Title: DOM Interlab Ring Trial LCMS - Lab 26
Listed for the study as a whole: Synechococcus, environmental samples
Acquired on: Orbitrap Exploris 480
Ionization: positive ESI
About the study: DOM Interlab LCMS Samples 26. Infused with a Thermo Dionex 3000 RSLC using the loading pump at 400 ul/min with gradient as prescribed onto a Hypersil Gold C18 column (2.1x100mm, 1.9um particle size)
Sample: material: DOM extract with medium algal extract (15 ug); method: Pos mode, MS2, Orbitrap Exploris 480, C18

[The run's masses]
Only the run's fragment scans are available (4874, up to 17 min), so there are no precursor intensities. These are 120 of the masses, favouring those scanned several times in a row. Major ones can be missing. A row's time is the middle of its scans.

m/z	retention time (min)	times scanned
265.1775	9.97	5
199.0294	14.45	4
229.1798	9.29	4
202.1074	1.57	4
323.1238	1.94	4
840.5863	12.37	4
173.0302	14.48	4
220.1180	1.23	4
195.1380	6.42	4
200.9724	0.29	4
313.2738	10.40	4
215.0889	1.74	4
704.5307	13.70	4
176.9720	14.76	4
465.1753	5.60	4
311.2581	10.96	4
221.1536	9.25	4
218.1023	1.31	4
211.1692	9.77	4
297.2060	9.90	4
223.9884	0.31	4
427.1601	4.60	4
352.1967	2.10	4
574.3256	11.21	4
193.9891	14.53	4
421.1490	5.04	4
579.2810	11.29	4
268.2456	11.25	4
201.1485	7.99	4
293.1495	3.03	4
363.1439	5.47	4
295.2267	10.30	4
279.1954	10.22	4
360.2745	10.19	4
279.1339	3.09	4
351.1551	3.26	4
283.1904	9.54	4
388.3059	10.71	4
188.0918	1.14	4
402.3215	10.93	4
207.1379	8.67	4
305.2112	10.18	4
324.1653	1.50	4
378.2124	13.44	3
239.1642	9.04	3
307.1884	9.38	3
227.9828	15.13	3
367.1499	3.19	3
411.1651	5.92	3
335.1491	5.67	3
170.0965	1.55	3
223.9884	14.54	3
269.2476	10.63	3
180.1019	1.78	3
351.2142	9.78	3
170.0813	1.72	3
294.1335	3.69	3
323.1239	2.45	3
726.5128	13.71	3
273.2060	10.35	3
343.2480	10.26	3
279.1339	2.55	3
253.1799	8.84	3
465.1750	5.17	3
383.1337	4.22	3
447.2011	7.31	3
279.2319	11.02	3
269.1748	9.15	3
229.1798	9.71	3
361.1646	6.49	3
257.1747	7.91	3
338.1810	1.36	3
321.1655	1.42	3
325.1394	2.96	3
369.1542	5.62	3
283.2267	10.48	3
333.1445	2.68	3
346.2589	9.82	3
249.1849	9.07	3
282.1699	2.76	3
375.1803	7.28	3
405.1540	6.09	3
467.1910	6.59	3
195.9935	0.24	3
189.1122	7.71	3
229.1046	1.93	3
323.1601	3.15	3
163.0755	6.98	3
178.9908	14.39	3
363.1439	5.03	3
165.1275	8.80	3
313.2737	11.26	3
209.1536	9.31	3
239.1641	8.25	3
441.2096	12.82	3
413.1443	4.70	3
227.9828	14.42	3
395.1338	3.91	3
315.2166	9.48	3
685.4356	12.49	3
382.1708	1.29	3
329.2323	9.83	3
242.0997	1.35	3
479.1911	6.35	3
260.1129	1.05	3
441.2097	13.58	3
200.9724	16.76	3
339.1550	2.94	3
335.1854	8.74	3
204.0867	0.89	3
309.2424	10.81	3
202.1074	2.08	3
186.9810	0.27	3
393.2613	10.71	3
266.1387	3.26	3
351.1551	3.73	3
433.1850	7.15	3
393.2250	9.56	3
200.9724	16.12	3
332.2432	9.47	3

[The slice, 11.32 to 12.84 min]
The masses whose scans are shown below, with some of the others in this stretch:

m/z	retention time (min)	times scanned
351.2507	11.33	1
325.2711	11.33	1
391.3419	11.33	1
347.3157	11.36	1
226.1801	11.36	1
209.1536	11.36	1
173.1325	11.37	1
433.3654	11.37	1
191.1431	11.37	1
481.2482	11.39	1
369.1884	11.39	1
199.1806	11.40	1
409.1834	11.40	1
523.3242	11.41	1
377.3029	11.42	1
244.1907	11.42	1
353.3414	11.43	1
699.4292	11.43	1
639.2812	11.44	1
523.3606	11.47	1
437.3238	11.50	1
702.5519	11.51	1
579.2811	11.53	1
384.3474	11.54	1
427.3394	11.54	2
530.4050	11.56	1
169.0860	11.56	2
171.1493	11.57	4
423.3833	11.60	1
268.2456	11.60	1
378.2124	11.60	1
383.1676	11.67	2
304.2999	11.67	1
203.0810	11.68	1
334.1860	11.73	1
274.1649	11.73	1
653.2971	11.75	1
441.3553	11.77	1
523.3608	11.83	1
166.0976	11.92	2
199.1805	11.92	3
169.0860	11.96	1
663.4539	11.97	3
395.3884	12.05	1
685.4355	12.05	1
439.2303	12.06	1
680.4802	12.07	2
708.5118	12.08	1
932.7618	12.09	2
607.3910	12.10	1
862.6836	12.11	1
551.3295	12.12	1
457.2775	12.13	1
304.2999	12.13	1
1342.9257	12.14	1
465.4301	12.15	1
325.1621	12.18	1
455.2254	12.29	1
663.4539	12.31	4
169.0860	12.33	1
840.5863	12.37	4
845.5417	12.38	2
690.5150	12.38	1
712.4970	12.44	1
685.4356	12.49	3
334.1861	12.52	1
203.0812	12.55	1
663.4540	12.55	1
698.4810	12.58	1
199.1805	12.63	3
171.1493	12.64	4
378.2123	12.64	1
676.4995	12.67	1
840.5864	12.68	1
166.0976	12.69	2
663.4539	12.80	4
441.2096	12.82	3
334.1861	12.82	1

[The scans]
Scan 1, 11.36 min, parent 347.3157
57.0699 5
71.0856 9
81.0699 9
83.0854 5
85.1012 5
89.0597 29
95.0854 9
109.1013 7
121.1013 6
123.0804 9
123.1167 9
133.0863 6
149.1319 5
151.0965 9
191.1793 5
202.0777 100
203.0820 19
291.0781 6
Ion formula probably C20H43O4+. Another ion of the same compound would help confirm this.

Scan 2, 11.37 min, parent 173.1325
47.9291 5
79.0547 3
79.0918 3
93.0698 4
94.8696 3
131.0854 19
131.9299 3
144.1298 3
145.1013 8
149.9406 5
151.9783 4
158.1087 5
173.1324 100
Ion formula C13H17+; adduct and structure open. A better scan would help confirm this.
Structure candidates for C13H18O [M+H-H2O]+, most likely first:
  4,6,7-trimethyl-1,2,3,4-tetrahydronaphthalen-1-ol, Cc1cc2c(cc1C)C(O)CCC2C (9%)
  2,2,4,7-tetramethyl-1,3-dihydroinden-1-ol, Cc1ccc(C)c2c1CC(C)(C)C2O (4%)
  something else (87%)
Peak assignments:
  79.0547 = C6H7+ (C7H10 lost)
  93.0698 = C7H9+ (C6H8 lost)
  131.0854 = C10H11+ (C3H6 lost)
  145.1013 = C11H13+ (C2H4 lost)
  158.1087 = C12H14+•
  173.1324 = precursor

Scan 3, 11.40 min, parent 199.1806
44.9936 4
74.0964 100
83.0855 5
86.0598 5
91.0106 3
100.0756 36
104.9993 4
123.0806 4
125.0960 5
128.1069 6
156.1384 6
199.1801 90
Likely formula C11H22N2O ([M+H]+, ion C11H23N2O+). Likely class: Organic carbonic acids and derivatives.
Structure candidates for C11H22N2O [M+H]+, most likely first:
  3-cyclohexyl-1,1-diethylurea, CCN(CC)C(=O)NC1CCCCC1 (20%)
  something else (80%)
Peak assignments:
  74.0964 = C4H12N+
  83.0855 = C6H11+
  86.0598 = C4H8NO+
  100.0756 = C5H10NO+ (C6H13N lost)
  125.0960 = C8H13O+ (C3H10N2 lost)
  128.1069 = C7H14NO+ (C4H9N lost)
  156.1384 = C9H18NO+ (C2H5N lost)
  199.1801 = precursor

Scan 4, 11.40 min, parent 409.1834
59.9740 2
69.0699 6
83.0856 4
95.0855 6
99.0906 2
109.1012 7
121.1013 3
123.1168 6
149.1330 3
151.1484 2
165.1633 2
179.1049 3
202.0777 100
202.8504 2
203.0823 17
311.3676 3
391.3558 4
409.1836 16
By mass alone: 123.1168 C9H15+, 109.1012 C8H13+, 95.0855 C7H11+, 69.0699 C5H9+.

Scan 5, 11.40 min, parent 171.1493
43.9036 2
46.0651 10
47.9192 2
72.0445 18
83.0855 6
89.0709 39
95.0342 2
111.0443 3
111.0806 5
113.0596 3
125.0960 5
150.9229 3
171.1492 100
Likely formula C9H18N2O ([M+H]+, ion C9H19N2O+).
Structure candidates for C9H18N2O [M+H]+, most likely first:
  3-Cyclohexyl-1,1-dimethylurea, CN(C)C(=O)NC1CCCCC1 (43%)
  something else (57%)
Peak assignments:
  46.0651 = C2H8N+
  72.0445 = C3H6NO+ (C6H13N lost)
  83.0855 = C6H11+ (C3H8N2O lost)
  89.0709 = C3H9N2O+ (C6H10 lost)
  111.0806 = C7H11O+ (C2H8N2 lost)
  125.0960 = C8H13O+ (CH6N2 lost)
  171.1492 = precursor

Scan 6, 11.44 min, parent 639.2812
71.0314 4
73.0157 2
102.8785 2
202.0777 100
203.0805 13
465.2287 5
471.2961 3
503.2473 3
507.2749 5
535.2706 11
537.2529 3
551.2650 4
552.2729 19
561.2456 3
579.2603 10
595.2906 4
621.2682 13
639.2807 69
Ion formula probably C36H39N4O7+.
Peak assignments:
  465.2287 = C29H29N4O2+
  579.2603 = C34H35N4O5+ (C2H4O2 lost)
  595.2906 = C35H39N4O5+ (CO2 lost)
  639.2807 = precursor

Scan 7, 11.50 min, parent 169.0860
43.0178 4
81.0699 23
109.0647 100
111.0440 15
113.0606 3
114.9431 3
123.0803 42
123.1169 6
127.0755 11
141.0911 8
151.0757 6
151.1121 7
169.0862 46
Likely formula C9H12O3 ([M+H]+, ion C9H13O3+).
Structure candidates for C9H12O3 [M+H]+, most likely first:
  3-methyl-2-(3-oxobutyl)-2H-furan-5-one, CC(=O)CCC1OC(=O)C=C1C (27%)
  3,5-dimethyl-5-(2-oxopropyl)furan-2-one, CC(=O)CC1(C)C=C(C)C(=O)O1 (14%)
  CC(=O)CCC1=C(C)COC1=O (in silico) (5%)
  something else (54%)
Peak assignments:
  43.0178 = C2H3O+
  81.0699 = C6H9+ (C3H4O3 lost)
  109.0647 = C7H9O+ (C2H4O2 lost)
  111.0440 = C6H7O2+ (C3H6O lost)
  123.0803 = C8H11O+ (CH2O2 lost)
  127.0755 = C7H11O2+ (C2H2O lost)
  141.0911 = C8H13O2+ (CO lost)
  151.0757 = C9H11O2+ (H2O lost)
  169.0862 = precursor

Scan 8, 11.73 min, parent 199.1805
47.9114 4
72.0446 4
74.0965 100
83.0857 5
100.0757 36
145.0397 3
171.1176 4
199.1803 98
Likely formula C11H22N2O ([M+H]+, ion C11H23N2O+). Likely class: Organic carbonic acids and derivatives.
Structure candidates for C11H22N2O [M+H]+, most likely first:
  3-cyclohexyl-1,1-diethylurea, CCN(CC)C(=O)NC1CCCCC1 (20%)
  something else (80%)
Peak assignments:
  74.0965 = C4H12N+
  83.0857 = C6H11+
  100.0757 = C5H10NO+ (C6H13N lost)
  199.1803 = precursor

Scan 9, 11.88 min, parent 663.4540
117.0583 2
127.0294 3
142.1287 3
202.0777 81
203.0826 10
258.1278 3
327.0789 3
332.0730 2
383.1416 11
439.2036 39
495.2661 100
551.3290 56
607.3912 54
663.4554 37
Formula C42H63O4P, ion [M+H]+. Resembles Tris(2,4-di-tert-butylphenyl)phosphate (CC(C)(C)c1ccc(OP(=O)(Oc2ccc(C(C)(C)C)cc2C(C)(C)C)Oc2ccc(C(C)(C)C)cc2C(C)(C)C)c(C(C)(C)C)c1) but not peak for peak; possibly an isomer. Compound class: Organic phosphoric acids and derivatives.
Peak assignments:
  383.1416 = C22H24O4P+
  439.2036 = C26H32O4P+
  495.2661 = C30H40O4P+
  551.3290 = C34H48O4P+
  607.3912 = C38H56O4P+ (C4H8 lost)
  663.4554 = precursor

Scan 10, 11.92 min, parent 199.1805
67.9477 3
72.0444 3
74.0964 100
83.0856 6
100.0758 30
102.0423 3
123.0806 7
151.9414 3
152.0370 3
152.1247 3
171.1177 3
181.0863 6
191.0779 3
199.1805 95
Likely formula C11H22N2O ([M+H]+, ion C11H23N2O+). Likely class: Organic carbonic acids and derivatives.
Structure candidates for C11H22N2O [M+H]+, most likely first:
  3-cyclohexyl-1,1-diethylurea, CCN(CC)C(=O)NC1CCCCC1 (24%)
  3-(cyclopentylmethyl)-1,1-diethylurea, CCN(CC)C(=O)NCC1CCCC1 (6%)
  something else (70%)
Peak assignments:
  74.0964 = C4H12N+
  83.0856 = C6H11+
  100.0758 = C5H10NO+ (C6H13N lost)
  199.1805 = precursor

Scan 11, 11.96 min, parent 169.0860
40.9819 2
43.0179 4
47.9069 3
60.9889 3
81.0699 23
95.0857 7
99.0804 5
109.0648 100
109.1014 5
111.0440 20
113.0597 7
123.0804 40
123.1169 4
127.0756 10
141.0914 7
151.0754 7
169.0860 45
Likely formula C9H12O3 ([M+H]+, ion C9H13O3+).
Structure candidates for C9H12O3 [M+H]+, most likely first:
  3-methyl-2-(3-oxobutyl)-2H-furan-5-one, CC(=O)CCC1OC(=O)C=C1C (27%)
  3,5-dimethyl-5-(2-oxopropyl)furan-2-one, CC(=O)CC1(C)C=C(C)C(=O)O1 (14%)
  CC(=O)CCC1=C(C)COC1=O (in silico) (5%)
  something else (54%)
Peak assignments:
  43.0179 = C2H3O+
  81.0699 = C6H9+ (C3H4O3 lost)
  95.0857 = C7H11+ (C2H2O3 lost)
  99.0804 = C6H11O+ (C3H2O2 lost)
  109.0648 = C7H9O+ (C2H4O2 lost)
  111.0440 = C6H7O2+ (C3H6O lost)
  113.0597 = C6H9O2+ (C3H4O lost)
  123.0804 = C8H11O+ (CH2O2 lost)
  127.0756 = C7H11O2+ (C2H2O lost)
  141.0914 = C8H13O2+ (CO lost)
  151.0754 = C9H11O2+ (H2O lost)
  169.0860 = precursor

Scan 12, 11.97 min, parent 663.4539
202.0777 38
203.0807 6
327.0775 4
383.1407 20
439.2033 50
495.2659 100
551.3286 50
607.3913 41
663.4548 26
Tris(2,4-di-tert-butylphenyl)phosphate, C42H63O4P, [M+H]+, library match (level 2). SMILES CC(C)(C)c1ccc(OP(=O)(Oc2ccc(C(C)(C)C)cc2C(C)(C)C)Oc2ccc(C(C)(C)C)cc2C(C)(C)C)c(C(C)(C)C)c1 Stereochemistry is not determined.
Peak assignments:
  383.1407 = C22H24O4P+
  439.2033 = C26H32O4P+
  495.2659 = C30H40O4P+
  551.3286 = C34H48O4P+
  607.3913 = C38H56O4P+ (C4H8 lost)
  663.4548 = precursor

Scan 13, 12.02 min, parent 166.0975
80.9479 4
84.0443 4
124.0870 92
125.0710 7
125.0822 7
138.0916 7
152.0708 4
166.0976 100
Likely formula C8H11N3O ([M+H]+, ion C8H12N3O+). Likely class: Organonitrogen compounds.
Structure candidates for C8H11N3O [M+H]+, most likely first:
  N-(2,5-dimethylpyrimidin-4-yl)acetamide, CC(=O)Nc1nc(C)ncc1C (in silico) (8%)
  N-(2,6-dimethylpyrimidin-4-yl)acetamide, CC(=O)Nc1cc(C)nc(C)n1 (in silico) (6%)
  N-(4,6-dimethylpyrimidin-2-yl)acetamide, CC(=O)Nc1nc(C)cc(C)n1 (6%)
  something else (80%)
Peak assignments:
  84.0443 = C4H6NO+ (C4H6N2 lost)
  124.0870 = C6H10N3+ (C2H2O lost)
  125.0710 = C6H9N2O+ (C2H3N lost)
  166.0976 = precursor

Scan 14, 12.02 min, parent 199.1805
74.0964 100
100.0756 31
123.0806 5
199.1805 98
Likely formula C11H22N2O ([M+H]+, ion C11H23N2O+). Likely class: Organic carbonic acids and derivatives.
Structure candidates for C11H22N2O [M+H]+, most likely first:
  3-cyclohexyl-1,1-diethylurea, CCN(CC)C(=O)NC1CCCCC1 (25%)
  3-(cyclopentylmethyl)-1,1-diethylurea, CCN(CC)C(=O)NCC1CCCC1 (6%)
  something else (69%)
Peak assignments:
  74.0964 = C4H12N+
  100.0756 = C5H10NO+ (C6H13N lost)
  199.1805 = precursor

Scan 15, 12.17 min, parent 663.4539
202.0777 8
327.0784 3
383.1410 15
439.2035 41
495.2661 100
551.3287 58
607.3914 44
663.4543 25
[M+H]+ of Tris(2,4-di-tert-butylphenyl)phosphate (C42H63O4P); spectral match. CC(C)(C)c1ccc(OP(=O)(Oc2ccc(C(C)(C)C)cc2C(C)(C)C)Oc2ccc(C(C)(C)C)cc2C(C)(C)C)c(C(C)(C)C)c1 Isomers are not excluded.
Peak assignments:
  383.1410 = C22H24O4P+
  439.2035 = C26H32O4P+
  495.2661 = C30H40O4P+
  551.3287 = C34H48O4P+
  607.3914 = C38H56O4P+ (C4H8 lost)
  663.4543 = precursor

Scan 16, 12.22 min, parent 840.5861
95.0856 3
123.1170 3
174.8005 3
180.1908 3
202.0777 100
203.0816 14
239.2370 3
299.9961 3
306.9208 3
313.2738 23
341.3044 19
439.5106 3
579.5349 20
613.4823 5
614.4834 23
The fragments point to sulfoquinovosyldiacylglycerol: SQDG 16:0_18:0, C43H82O12S, [M+NH4]+.
Peak assignments:
  313.2738 = C19H37O3+
  341.3044 = C21H41O3+
  579.5349 = C37H71O4+

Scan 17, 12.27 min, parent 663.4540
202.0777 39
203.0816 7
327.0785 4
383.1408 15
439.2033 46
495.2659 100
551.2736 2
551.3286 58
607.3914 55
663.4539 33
Neutral formula C42H63O4P ([M+H]+); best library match Tris(2,4-di-tert-butylphenyl)phosphate, SMILES CC(C)(C)c1ccc(OP(=O)(Oc2ccc(C(C)(C)C)cc2C(C)(C)C)Oc2ccc(C(C)(C)C)cc2C(C)(C)C)c(C(C)(C)C)c1.
Peak assignments:
  383.1408 = C22H24O4P+
  439.2033 = C26H32O4P+
  495.2659 = C30H40O4P+
  551.3286 = C34H48O4P+
  607.3914 = C38H56O4P+ (C4H8 lost)
  663.4539 = precursor

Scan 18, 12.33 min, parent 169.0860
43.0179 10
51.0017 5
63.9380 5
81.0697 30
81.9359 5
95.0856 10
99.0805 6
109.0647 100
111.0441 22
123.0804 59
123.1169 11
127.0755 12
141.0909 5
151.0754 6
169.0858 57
Likely formula C9H12O3 ([M+H]+, ion C9H13O3+).
Structure candidates for C9H12O3 [M+H]+, most likely first:
  3-methyl-2-(3-oxobutyl)-2H-furan-5-one, CC(=O)CCC1OC(=O)C=C1C (27%)
  3,5-dimethyl-5-(2-oxopropyl)furan-2-one, CC(=O)CC1(C)C=C(C)C(=O)O1 (14%)
  CC(=O)CCC1=C(C)COC1=O (in silico) (5%)
  something else (54%)
Peak assignments:
  43.0179 = C2H3O+
  81.0697 = C6H9+ (C3H4O3 lost)
  95.0856 = C7H11+ (C2H2O3 lost)
  99.0805 = C6H11O+ (C3H2O2 lost)
  109.0647 = C7H9O+ (C2H4O2 lost)
  111.0441 = C6H7O2+ (C3H6O lost)
  123.0804 = C8H11O+ (CH2O2 lost)
  127.0755 = C7H11O2+ (C2H2O lost)
  141.0909 = C8H13O2+ (CO lost)
  151.0754 = C9H11O2+ (H2O lost)
  169.0858 = precursor

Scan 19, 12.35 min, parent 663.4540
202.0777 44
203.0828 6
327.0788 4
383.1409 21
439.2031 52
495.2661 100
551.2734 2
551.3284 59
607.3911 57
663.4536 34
Formula C42H63O4P, ion [M+H]+. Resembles Tris(2,4-di-tert-butylphenyl)phosphate (CC(C)(C)c1ccc(OP(=O)(Oc2ccc(C(C)(C)C)cc2C(C)(C)C)Oc2ccc(C(C)(C)C)cc2C(C)(C)C)c(C(C)(C)C)c1) but not peak for peak; possibly an isomer. Class: Organic acids and derivatives / Organic phosphoric acids and derivatives.
Peak assignments:
  383.1409 = C22H24O4P+
  439.2031 = C26H32O4P+
  495.2661 = C30H40O4P+
  551.3284 = C34H48O4P+
  607.3911 = C38H56O4P+ (C4H8 lost)
  663.4536 = precursor

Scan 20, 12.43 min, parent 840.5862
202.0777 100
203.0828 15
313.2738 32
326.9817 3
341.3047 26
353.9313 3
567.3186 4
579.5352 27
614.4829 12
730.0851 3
sulfoquinovosyldiacylglycerol; SQDG 16:0_18:0; C43H82O12S; [M+NH4]+. Branching and the place of the chain on the backbone are not determined.
Peak assignments:
  313.2738 = C19H37O3+
  341.3047 = C21H41O3+
  579.5352 = C37H71O4+
  614.4829 = C35H68NO5S+

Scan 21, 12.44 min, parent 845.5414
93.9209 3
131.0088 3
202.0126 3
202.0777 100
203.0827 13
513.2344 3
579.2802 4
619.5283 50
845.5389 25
This mass peaks at the same time as that of scan 16, and the two masses fit one molecule, C43H82O12S, as [M+NH4]+ there and [M+Na]+ here. [M+Na]+ of SQDG 34:0, C43H82O12S. Another ion of the same compound would help confirm this.

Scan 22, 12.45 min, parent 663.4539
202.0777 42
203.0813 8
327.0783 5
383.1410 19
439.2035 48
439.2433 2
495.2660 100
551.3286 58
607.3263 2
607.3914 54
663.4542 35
[M+H]+ of C42H63O4P. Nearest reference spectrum Tris(2,4-di-tert-butylphenyl)phosphate, CC(C)(C)c1ccc(OP(=O)(Oc2ccc(C(C)(C)C)cc2C(C)(C)C)Oc2ccc(C(C)(C)C)cc2C(C)(C)C)c(C(C)(C)C)c1; the fit is partial, so an isomer is as likely. (Organic acids and derivatives / Organic phosphoric acids and derivatives).
Peak assignments:
  383.1410 = C22H24O4P+
  439.2035 = C26H32O4P+
  495.2660 = C30H40O4P+
  551.3286 = C34H48O4P+
  607.3914 = C38H56O4P+ (C4H8 lost)
  663.4542 = precursor

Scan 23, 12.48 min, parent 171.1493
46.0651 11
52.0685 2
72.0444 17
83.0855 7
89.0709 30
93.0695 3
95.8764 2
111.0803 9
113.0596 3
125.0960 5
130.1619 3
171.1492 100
Likely formula C9H18N2O ([M+H]+, ion C9H19N2O+).
Structure candidates for C9H18N2O [M+H]+, most likely first:
  3-Cyclohexyl-1,1-dimethylurea, CN(C)C(=O)NC1CCCCC1 (43%)
  something else (57%)
Peak assignments:
  46.0651 = C2H8N+
  72.0444 = C3H6NO+ (C6H13N lost)
  83.0855 = C6H11+ (C3H8N2O lost)
  89.0709 = C3H9N2O+ (C6H10 lost)
  93.0695 = C7H9+
  111.0803 = C7H11O+ (C2H8N2 lost)
  125.0960 = C8H13O+ (CH6N2 lost)
  171.1492 = precursor

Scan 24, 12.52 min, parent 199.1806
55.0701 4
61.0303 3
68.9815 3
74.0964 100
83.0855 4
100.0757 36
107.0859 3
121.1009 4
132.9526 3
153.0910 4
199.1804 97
Likely formula C11H22N2O ([M+H]+, ion C11H23N2O+). Likely class: Organic carbonic acids and derivatives.
Structure candidates for C11H22N2O [M+H]+, most likely first:
  3-cyclohexyl-1,1-diethylurea, CCN(CC)C(=O)NC1CCCCC1 (24%)
  3-(cyclopentylmethyl)-1,1-diethylurea, CCN(CC)C(=O)NCC1CCCC1 (6%)
  something else (70%)
Peak assignments:
  74.0964 = C4H12N+
  83.0855 = C6H11+
  100.0757 = C5H10NO+ (C6H13N lost)
  121.1009 = C9H13+
  199.1804 = precursor

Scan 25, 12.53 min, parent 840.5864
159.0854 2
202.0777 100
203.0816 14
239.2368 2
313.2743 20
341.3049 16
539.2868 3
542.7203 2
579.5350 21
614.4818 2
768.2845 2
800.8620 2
Lipid: SQDG 16:0_18:0 (C43H82O12S, [M+NH4]+).
Peak assignments:
  313.2743 = C19H37O3+
  341.3049 = C21H41O3+
  579.5350 = C37H71O4+

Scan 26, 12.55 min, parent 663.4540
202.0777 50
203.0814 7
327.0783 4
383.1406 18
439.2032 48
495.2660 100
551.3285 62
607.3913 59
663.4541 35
Tris(2,4-di-tert-butylphenyl)phosphate, C42H63O4P, [M+H]+, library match (level 2). SMILES CC(C)(C)c1cc(C(C)(C)C)ccc1OP(=O)(Oc1ccc(C(C)(C)C)cc1C(C)(C)C)Oc1ccc(C(C)(C)C)cc1C(C)(C)C. Class: Organic phosphoric acids and derivatives.
Peak assignments:
  383.1406 = C22H24O4P+
  439.2032 = C26H32O4P+
  495.2660 = C30H40O4P+
  551.3285 = C34H48O4P+
  607.3913 = C38H56O4P+ (C4H8 lost)
  663.4541 = precursor

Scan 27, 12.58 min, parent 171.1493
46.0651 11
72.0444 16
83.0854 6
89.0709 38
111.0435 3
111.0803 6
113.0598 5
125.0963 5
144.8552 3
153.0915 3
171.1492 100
Likely formula C9H18N2O ([M+H]+, ion C9H19N2O+).
Structure candidates for C9H18N2O [M+H]+, most likely first:
  3-Cyclohexyl-1,1-dimethylurea, CN(C)C(=O)NC1CCCCC1 (44%)
  something else (56%)
Peak assignments:
  46.0651 = C2H8N+
  72.0444 = C3H6NO+ (C6H13N lost)
  83.0854 = C6H11+ (C3H8N2O lost)
  89.0709 = C3H9N2O+ (C6H10 lost)
  111.0803 = C7H11O+ (C2H8N2 lost)
  125.0963 = C8H13O+ (CH6N2 lost)
  171.1492 = precursor

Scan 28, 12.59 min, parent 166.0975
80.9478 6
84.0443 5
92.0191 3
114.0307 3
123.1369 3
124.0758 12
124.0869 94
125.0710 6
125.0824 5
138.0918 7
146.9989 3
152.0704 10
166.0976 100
Likely formula C8H11N3O ([M+H]+, ion C8H12N3O+). Likely class: Organonitrogen compounds.
Structure candidates for C8H11N3O [M+H]+, most likely first:
  N-(2,5-dimethylpyrimidin-4-yl)acetamide, CC(=O)Nc1nc(C)ncc1C (in silico) (8%)
  N-(2,6-dimethylpyrimidin-4-yl)acetamide, CC(=O)Nc1cc(C)nc(C)n1 (in silico) (6%)
  N-(4,6-dimethylpyrimidin-2-yl)acetamide, CC(=O)Nc1nc(C)cc(C)n1 (6%)
  something else (80%)
Peak assignments:
  84.0443 = C4H6NO+ (C4H6N2 lost)
  124.0758 = C7H10NO+ (CH2N2 lost)
  124.0869 = C6H10N3+ (C2H2O lost)
  125.0710 = C6H9N2O+ (C2H3N lost)
  166.0976 = precursor

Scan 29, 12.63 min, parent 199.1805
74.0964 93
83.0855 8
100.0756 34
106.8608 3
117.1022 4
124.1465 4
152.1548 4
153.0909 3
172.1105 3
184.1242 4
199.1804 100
Likely formula C11H22N2O ([M+H]+, ion C11H23N2O+). Likely class: Organic carbonic acids and derivatives.
Structure candidates for C11H22N2O [M+H]+, most likely first:
  3-cyclohexyl-1,1-diethylurea, CCN(CC)C(=O)NC1CCCCC1 (20%)
  something else (80%)
Peak assignments:
  74.0964 = C4H12N+
  83.0855 = C6H11+
  100.0756 = C5H10NO+ (C6H13N lost)
  117.1022 = C5H13N2O+ (C6H10 lost)
  199.1804 = precursor

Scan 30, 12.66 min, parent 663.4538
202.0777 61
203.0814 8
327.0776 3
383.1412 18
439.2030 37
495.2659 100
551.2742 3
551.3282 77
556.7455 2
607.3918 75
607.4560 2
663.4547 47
Level 3: C42H63O4P | [M+H]+ | Tris(2,4-di-tert-butylphenyl)phosphate or isomer | CC(C)(C)c1ccc(OP(=O)(Oc2ccc(C(C)(C)C)cc2C(C)(C)C)Oc2ccc(C(C)(C)C)cc2C(C)(C)C)c(C(C)(C)C)c1.
Peak assignments:
  383.1412 = C22H24O4P+
  439.2030 = C26H32O4P+
  495.2659 = C30H40O4P+
  551.3282 = C34H48O4P+
  607.3918 = C38H56O4P+ (C4H8 lost)
  663.4547 = precursor

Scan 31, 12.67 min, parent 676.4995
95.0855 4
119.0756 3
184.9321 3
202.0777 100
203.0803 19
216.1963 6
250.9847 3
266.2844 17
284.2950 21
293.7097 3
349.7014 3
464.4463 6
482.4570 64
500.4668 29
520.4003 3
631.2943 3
Likely formula C36H69NO10 ([M+H]+, ion C36H70NO10+).
Structure candidates for C36H69NO10 [M+H]+, most likely first:
  CCCCCCCCCCCCCCCC(O)C(COC1OC(C(=O)O)C(O)C(O)C1O)NC(=O)C(O)CCCCCCCCCC (in silico) (22%)
  something else (78%)
Peak assignments:
  95.0855 = C7H11+
  216.1963 = C12H26NO2+
  266.2844 = C18H36N+
  284.2950 = C18H38NO+
  464.4463 = C30H58NO2+
  482.4570 = C30H60NO3+
  500.4668 = C30H62NO4+

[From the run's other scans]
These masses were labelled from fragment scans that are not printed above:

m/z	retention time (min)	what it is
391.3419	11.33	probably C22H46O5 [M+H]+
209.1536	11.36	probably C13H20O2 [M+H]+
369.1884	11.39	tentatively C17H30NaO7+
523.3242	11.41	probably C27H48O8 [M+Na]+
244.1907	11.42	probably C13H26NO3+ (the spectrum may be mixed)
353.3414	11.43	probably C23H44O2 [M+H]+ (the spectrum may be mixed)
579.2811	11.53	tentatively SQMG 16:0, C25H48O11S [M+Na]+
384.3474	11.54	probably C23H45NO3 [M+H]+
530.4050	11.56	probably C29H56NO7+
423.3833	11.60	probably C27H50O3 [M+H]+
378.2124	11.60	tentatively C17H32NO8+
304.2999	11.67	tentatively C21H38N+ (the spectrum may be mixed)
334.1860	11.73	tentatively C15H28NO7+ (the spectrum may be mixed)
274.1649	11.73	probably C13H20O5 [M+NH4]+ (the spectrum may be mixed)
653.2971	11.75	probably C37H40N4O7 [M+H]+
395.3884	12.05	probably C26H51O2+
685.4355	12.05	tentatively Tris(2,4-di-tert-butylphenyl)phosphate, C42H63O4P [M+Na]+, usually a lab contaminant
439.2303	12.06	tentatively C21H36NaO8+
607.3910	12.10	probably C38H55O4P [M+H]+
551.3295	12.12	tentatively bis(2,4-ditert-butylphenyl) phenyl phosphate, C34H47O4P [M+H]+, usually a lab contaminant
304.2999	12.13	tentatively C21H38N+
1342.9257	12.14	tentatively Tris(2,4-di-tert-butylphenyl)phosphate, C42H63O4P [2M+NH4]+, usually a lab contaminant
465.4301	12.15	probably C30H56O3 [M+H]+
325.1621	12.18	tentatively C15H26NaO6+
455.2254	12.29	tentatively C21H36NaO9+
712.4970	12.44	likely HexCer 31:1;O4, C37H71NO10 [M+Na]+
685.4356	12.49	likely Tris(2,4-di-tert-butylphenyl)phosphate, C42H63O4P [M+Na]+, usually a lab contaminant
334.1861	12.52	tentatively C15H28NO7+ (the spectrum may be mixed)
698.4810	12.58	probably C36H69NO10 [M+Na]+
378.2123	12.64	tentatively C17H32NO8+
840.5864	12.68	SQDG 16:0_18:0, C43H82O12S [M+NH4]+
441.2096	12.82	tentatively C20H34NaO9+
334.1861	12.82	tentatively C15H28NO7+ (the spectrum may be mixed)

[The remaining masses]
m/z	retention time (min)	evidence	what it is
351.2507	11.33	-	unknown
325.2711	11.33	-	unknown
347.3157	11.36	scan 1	tentatively C20H43O4+
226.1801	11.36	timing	probably [M+NH4]+ of the molecule that gives 209.1536 (C13H20O2)
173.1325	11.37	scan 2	probably C13H17+
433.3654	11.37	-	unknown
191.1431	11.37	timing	probably [M+H-H2O]+ of the molecule that gives 209.1536 (C13H20O2)
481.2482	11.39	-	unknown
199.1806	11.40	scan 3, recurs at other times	probably C11H22N2O [M+H]+ (perhaps background, or a peak's tail)
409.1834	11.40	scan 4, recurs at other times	unknown (perhaps background, or a peak's tail)
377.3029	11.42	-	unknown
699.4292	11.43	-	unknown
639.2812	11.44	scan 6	tentatively C36H39N4O7+
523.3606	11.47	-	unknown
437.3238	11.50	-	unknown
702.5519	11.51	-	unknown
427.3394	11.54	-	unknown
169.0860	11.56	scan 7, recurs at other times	probably C9H12O3 [M+H]+ (perhaps background, or a peak's tail)
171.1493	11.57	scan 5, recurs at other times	probably C9H18N2O [M+H]+ (perhaps background, or a peak's tail)
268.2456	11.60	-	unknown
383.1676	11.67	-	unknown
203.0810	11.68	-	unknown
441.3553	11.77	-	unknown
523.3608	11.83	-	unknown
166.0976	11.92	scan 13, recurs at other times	probably C8H11N3O [M+H]+ (perhaps background, or a peak's tail)
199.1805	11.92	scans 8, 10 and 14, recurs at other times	probably C11H22N2O [M+H]+ (perhaps background, or a peak's tail)
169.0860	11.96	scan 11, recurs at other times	probably C9H12O3 [M+H]+ (perhaps background, or a peak's tail)
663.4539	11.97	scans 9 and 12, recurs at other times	putatively Tris(2,4-di-tert-butylphenyl)phosphate, C42H63O4P [M+H]+, usually a lab contaminant (perhaps background, or a peak's tail)
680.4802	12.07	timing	probably [M+NH4]+ of the molecule that gives 685.4355 (tentatively Tris(2,4-di-tert-butylphenyl)phosphate), usually a lab contaminant
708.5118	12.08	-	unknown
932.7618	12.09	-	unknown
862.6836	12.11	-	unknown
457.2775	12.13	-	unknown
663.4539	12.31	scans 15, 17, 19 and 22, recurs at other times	putatively Tris(2,4-di-tert-butylphenyl)phosphate, C42H63O4P [M+H]+, usually a lab contaminant (perhaps background, or a peak's tail)
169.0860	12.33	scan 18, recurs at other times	probably C9H12O3 [M+H]+ (perhaps background, or a peak's tail)
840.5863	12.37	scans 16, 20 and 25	SQDG 16:0_18:0, C43H82O12S [M+NH4]+
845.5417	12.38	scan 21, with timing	probably [M+Na]+ of the molecule that gives 840.5863 (SQDG 16:0_18:0)
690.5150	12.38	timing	probably [M+H]+ of the molecule that gives 712.4970 (likely HexCer 31:1;O4)
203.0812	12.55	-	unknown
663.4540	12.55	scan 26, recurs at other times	putatively Tris(2,4-di-tert-butylphenyl)phosphate, C42H63O4P [M+H]+, usually a lab contaminant (perhaps background, or a peak's tail)
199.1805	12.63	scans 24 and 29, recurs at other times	probably C11H22N2O [M+H]+ (perhaps background, or a peak's tail)
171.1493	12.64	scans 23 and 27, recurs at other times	probably C9H18N2O [M+H]+ (perhaps background, or a peak's tail)
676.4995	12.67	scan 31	probably C36H69NO10 [M+H]+
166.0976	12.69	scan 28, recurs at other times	probably C8H11N3O [M+H]+ (perhaps background, or a peak's tail)
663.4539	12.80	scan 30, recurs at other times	tentatively Tris(2,4-di-tert-butylphenyl)phosphate or an isomer, C42H63O4P [M+H]+, usually a lab contaminant (perhaps background, or a peak's tail)

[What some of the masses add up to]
- At 11.36 min, 3 masses probably come from one molecule, C13H20O2: 209.1536 [M+H]+, 226.1801 [M+NH4]+ and 191.1431 [M+H-H2O]+.
- At 12.05 min, 2 masses probably come from one molecule, tentatively Tris(2,4-di-tert-butylphenyl)phosphate (C42H63O4P), usually a lab contaminant: 685.4355 [M+Na]+ and 680.4802 [M+NH4]+.
- At 12.37 min, 2 masses probably come from one molecule, SQDG 16:0_18:0 (C43H82O12S): 840.5863 [M+NH4]+ and 845.5417 [M+Na]+.
- At 12.44 min, 2 masses probably come from one molecule, likely HexCer 31:1;O4 (C37H71NO10): 712.4970 [M+Na]+ and 690.5150 [M+H]+.